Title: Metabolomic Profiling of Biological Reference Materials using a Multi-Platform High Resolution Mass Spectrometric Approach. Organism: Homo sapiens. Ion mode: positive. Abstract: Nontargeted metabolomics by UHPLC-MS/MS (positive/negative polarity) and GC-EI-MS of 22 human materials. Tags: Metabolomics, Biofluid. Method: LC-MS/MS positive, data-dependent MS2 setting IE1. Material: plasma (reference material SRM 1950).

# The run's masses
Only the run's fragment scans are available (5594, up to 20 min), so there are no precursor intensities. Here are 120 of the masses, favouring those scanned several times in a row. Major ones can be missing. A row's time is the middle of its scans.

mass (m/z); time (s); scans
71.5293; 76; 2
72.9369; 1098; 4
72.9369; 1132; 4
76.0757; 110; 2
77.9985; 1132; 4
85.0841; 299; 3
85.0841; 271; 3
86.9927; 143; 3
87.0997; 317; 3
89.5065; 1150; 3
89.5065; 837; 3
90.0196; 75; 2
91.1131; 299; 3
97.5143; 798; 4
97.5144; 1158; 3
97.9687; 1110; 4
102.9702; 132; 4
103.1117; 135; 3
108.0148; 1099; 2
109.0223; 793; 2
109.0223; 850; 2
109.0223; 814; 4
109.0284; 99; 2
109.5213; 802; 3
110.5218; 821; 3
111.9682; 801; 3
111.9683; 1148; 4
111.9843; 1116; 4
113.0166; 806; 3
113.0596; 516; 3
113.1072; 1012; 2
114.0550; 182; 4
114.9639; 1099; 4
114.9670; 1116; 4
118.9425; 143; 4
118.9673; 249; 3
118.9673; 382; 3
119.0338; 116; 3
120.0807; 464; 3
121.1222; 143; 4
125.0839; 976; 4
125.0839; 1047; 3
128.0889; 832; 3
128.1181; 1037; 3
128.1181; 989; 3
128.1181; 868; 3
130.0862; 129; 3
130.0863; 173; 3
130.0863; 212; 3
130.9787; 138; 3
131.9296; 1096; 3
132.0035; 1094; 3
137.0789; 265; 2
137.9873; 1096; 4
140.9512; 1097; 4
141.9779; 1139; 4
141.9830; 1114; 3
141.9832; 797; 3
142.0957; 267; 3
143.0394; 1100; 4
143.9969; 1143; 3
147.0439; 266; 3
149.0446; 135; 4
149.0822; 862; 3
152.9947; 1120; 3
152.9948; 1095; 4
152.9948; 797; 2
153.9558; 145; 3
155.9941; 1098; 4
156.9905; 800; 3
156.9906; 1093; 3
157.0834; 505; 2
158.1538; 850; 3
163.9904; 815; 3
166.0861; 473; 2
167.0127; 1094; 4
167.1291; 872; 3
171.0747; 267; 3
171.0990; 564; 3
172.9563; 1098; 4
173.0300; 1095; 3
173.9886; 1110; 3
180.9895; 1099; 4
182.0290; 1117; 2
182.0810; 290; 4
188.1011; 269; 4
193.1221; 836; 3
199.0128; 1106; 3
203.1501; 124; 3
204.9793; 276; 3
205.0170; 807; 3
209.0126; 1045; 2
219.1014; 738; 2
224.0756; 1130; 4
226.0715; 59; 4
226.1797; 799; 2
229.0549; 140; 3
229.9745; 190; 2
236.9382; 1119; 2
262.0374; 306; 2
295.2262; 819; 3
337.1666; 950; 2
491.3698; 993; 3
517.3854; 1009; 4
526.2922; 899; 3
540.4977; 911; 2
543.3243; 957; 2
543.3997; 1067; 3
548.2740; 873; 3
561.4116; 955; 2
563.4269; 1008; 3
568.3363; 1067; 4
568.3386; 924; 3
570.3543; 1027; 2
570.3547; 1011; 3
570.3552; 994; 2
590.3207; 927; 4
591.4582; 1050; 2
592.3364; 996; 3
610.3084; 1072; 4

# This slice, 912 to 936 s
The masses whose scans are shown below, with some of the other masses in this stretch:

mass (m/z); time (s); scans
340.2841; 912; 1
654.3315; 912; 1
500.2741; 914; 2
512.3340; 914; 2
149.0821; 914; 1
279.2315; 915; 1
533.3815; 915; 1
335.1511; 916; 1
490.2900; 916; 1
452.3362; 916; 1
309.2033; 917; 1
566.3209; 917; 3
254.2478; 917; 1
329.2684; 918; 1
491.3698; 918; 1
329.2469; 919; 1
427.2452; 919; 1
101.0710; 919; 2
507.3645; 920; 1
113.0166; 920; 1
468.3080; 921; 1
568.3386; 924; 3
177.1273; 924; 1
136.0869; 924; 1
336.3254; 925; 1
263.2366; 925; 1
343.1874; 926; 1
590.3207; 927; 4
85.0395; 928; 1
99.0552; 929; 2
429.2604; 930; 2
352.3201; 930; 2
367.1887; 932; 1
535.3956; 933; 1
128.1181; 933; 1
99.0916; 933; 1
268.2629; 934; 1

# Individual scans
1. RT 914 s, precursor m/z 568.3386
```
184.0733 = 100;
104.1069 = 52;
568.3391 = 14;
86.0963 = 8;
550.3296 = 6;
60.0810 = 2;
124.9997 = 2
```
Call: Fragments are those of a lysophosphatidylcholine. Mass fits LPC 22:6, C30H50NO7P, as [M+H]+. The chain is known only by its carbons and double bonds.

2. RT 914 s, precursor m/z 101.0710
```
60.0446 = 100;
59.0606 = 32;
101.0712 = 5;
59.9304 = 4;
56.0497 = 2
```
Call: The ion is C4H9N2O+.

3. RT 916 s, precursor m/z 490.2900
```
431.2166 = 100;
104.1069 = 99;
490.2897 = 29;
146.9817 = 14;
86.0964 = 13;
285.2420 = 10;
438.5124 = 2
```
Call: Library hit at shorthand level: LPC 14:0 | C22H46NO7P | [M+Na]+. Compound class: lysophosphatidylcholine.

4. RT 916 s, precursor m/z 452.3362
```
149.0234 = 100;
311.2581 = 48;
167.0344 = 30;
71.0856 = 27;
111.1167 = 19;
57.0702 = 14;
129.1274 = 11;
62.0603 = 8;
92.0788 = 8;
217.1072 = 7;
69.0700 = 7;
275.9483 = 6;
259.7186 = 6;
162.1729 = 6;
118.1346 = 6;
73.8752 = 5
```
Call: Ion C26H46NO5+, likely [M+NH4]+ of C26H42O5; structure open. Class: Benzene and substituted derivatives.

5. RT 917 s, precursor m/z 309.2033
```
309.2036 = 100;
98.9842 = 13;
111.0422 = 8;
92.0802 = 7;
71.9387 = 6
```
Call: Ion C16H30NaO4+, likely [M+Na]+ of C16H30O4; structure open.
Candidates for C16H30O4 [M+Na]+, with the chance of each:
- 2,2,4-Trimethyl-1,3-pentadienol diisobutyrate, CC(C)C(=O)OCC(C)(C)C(OC(=O)C(C)C)C(C)C (27%)
- not listed (73%)

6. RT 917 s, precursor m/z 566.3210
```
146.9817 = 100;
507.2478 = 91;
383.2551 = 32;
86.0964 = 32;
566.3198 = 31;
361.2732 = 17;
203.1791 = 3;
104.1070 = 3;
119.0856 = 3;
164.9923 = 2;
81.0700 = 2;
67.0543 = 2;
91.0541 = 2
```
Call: Losses from the precursor: C3H9N to 507.2478. Ion C28H50NNaO7P+, likely [M+Na]+ of C28H50NO7P; structure open. Class: Glycerophospholipids.

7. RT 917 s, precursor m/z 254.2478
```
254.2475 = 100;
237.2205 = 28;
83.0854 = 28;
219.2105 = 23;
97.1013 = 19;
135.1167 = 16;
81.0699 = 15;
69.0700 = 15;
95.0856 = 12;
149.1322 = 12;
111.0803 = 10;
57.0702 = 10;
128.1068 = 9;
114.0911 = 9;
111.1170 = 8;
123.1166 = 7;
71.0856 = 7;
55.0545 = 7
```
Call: Losses from the precursor: NH3 to 237.2205, H2O + NH3 to 219.2105. Ion C16H32NO+, likely [M+H]+ of C16H31NO; structure open.

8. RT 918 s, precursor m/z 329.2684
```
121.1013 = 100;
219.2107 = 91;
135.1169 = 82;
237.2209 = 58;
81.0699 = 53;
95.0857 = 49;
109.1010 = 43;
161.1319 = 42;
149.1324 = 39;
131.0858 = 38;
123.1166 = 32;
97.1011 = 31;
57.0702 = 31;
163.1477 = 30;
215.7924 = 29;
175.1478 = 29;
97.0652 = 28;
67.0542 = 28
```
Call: Ion C19H37O4+, likely [M+H]+ of C19H36O4; structure open.

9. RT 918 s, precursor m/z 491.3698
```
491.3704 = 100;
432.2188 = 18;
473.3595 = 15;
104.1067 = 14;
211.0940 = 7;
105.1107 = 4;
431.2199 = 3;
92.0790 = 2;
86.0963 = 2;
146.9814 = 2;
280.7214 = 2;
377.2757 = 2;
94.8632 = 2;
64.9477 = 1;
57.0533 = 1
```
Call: Losses from the precursor: H2O to 473.3595. By mass alone: 104.1067 C5H14NO+, 86.0963 C5H12N+. Commonly read as 104.1067 (choline), though other structures fit.

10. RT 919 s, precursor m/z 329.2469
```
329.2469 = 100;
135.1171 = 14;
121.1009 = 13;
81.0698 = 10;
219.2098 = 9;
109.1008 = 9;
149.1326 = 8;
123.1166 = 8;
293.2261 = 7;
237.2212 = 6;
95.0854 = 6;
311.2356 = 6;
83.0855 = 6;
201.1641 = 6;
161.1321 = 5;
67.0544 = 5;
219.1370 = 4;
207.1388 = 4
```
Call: Losses from the precursor: H2O to 311.2356, 2 H2O to 293.2261. Probably FA 22:6, C22H32O2, as [M+H]+.

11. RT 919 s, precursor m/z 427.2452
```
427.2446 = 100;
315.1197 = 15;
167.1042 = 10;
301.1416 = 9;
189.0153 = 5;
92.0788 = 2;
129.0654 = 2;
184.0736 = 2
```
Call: Ion C24H36NaO5+, likely [M+Na]+ of C24H36O5; structure open. Class: Benzene and substituted derivatives.
Candidates for C24H36O5 [M+Na]+, with the chance of each:
- CCCCC(CC)COC(=O)c1ccccc1C(=O)OCC(CC)CCC(C)=O (in silico) (8%)
- 2-O-octanoyl 1-O-octyl benzene-1,2-dicarboxylate, CCCCCCCCOC(=O)c1ccccc1C(=O)OC(=O)CCCCCCC (5%)
- not listed (87%)

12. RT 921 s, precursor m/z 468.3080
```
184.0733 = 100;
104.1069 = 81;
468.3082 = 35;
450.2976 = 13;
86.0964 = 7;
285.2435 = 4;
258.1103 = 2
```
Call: Lipid: LPC 14:0 (C22H46NO7P, [M+H]+).

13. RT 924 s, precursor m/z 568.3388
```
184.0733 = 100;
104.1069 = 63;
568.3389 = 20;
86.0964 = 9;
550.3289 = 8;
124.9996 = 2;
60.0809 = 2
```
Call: lysophosphatidylcholine; LPC 22:6; C30H50NO7P; [M+H]+. Double-bond position and branching are not determined.

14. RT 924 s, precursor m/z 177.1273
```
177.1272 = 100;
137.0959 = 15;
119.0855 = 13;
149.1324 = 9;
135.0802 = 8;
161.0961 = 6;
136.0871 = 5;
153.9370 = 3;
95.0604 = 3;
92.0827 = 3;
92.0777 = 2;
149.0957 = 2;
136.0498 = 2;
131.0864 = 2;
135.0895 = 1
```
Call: The ion is C12H17O+.

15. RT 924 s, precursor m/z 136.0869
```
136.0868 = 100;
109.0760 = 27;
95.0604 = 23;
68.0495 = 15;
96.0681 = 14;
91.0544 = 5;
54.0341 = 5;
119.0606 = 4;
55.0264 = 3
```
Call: The ion is C7H10N3+.

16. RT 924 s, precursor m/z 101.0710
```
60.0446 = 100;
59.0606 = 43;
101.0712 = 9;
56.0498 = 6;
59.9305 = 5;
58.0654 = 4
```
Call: The ion is C4H9N2O+.

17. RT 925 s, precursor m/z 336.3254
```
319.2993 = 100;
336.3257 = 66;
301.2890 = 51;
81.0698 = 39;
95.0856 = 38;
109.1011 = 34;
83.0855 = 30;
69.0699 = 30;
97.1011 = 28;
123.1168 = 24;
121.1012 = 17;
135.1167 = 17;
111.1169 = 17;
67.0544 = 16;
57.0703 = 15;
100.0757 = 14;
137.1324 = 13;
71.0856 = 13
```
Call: Losses from the precursor: NH3 to 319.2993, H2O + NH3 to 301.2890. A weak lead: FA 22:2 amide, C22H41NO, [M+H]+.

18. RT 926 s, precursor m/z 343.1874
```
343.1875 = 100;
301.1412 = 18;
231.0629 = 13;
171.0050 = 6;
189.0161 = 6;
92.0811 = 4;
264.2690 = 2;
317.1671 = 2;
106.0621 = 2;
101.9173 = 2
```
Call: Losses from the precursor: C3H6 to 301.1412. [M+Na]+ of C19H28O4; a weak lead is Phthalic acid, octyl propyl ester, CCCCCCCCOC(=O)c1ccccc1C(=O)OCCC or something close to it. Class: Benzene and substituted derivatives.

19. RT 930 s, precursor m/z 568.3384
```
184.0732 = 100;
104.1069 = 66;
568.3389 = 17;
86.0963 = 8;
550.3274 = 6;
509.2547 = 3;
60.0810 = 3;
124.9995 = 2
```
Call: Level 3: LPC 22:6 | C30H50NO7P | [M+H]+. The chain is known only by its carbons and double bonds.

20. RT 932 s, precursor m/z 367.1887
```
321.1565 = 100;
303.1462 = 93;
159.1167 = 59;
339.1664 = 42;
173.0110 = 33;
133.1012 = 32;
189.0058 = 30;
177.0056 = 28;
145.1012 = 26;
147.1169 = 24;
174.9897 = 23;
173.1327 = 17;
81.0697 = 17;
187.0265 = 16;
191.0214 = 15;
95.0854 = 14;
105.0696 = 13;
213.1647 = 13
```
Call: By mass alone: 173.1327 C13H17+, 159.1167 C12H15+, 147.1169 C11H15+, 145.1012 C11H13+, 133.1012 C10H13+.

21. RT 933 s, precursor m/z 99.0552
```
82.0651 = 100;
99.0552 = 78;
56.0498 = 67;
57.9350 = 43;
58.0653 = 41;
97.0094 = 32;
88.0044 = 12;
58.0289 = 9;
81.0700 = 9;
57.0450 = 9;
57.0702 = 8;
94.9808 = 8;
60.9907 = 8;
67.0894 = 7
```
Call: Losses from the precursor: HNCO to 56.0498. Ion C4H7N2O+, likely [M+H]+ of C4H6N2O; structure open.

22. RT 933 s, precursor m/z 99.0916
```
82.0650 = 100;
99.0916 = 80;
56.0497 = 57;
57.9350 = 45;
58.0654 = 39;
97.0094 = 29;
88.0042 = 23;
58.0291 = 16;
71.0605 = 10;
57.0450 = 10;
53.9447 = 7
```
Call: The ion is C5H11N2+.

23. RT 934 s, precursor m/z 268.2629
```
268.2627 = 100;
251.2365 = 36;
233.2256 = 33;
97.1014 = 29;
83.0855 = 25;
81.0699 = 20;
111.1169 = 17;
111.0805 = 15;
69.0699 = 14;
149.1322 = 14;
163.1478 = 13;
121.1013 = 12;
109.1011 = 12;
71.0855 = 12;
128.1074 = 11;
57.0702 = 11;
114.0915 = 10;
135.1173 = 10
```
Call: Losses from the precursor: NH3 to 251.2365, H2O + NH3 to 233.2256. A weak lead: FA 17:1 amide, C17H33NO, [M+H]+.

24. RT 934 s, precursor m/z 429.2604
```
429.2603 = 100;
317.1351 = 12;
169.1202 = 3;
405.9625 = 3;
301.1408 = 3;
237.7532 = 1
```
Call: The ion is C24H38NaO5+.

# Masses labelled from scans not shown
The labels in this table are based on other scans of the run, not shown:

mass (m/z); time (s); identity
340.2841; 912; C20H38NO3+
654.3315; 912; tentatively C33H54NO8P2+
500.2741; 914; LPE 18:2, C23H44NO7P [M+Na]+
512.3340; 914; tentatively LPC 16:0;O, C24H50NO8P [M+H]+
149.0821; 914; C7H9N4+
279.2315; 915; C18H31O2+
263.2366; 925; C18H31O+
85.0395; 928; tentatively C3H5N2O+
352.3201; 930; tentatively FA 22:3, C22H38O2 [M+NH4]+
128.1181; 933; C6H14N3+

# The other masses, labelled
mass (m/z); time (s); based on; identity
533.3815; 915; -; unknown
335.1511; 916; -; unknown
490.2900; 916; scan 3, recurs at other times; putatively LPC 14:0, C22H46NO7P [M+Na]+ (perhaps background, or a peak's tail)
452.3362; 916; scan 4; probably C26H42O5 [M+NH4]+
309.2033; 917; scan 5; probably C16H30O4 [M+Na]+
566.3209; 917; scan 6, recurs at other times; probably C28H50NO7P [M+Na]+ (perhaps background, or a peak's tail)
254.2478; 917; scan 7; probably C16H31NO [M+H]+
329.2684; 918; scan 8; probably C19H36O4 [M+H]+
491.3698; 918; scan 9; unknown
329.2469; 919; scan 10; likely FA 22:6, C22H32O2 [M+H]+
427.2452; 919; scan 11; probably C24H36O5 [M+Na]+
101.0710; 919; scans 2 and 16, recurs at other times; C4H9N2O+ (perhaps background, or a peak's tail)
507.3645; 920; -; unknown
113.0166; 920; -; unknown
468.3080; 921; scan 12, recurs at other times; LPC 14:0, C22H46NO7P [M+H]+ (perhaps background, or a peak's tail)
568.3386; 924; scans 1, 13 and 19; LPC 22:6, C30H50NO7P [M+H]+
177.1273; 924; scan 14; C12H17O+
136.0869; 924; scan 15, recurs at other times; C7H10N3+ (perhaps background, or a peak's tail)
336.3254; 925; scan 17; tentatively FA 22:2 amide, C22H41NO [M+H]+, usually a lab contaminant
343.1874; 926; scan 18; tentatively Phthalic acid, octyl propyl ester or an isomer, C19H28O4 [M+Na]+
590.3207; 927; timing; probably [M+Na]+ of the molecule that gives 568.3386 (LPC 22:6)
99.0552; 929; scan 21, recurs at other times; probably C4H6N2O [M+H]+ (perhaps background, or a peak's tail)
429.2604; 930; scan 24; C24H38NaO5+
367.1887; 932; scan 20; unknown
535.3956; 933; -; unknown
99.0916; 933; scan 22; C5H11N2+
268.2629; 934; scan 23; tentatively FA 17:1 amide, C17H33NO [M+H]+, usually a lab contaminant

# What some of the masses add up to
- At 924 s, 2 masses probably come from one molecule, LPC 22:6 (C30H50NO7P): 568.3386 [M+H]+ and 590.3207 [M+Na]+.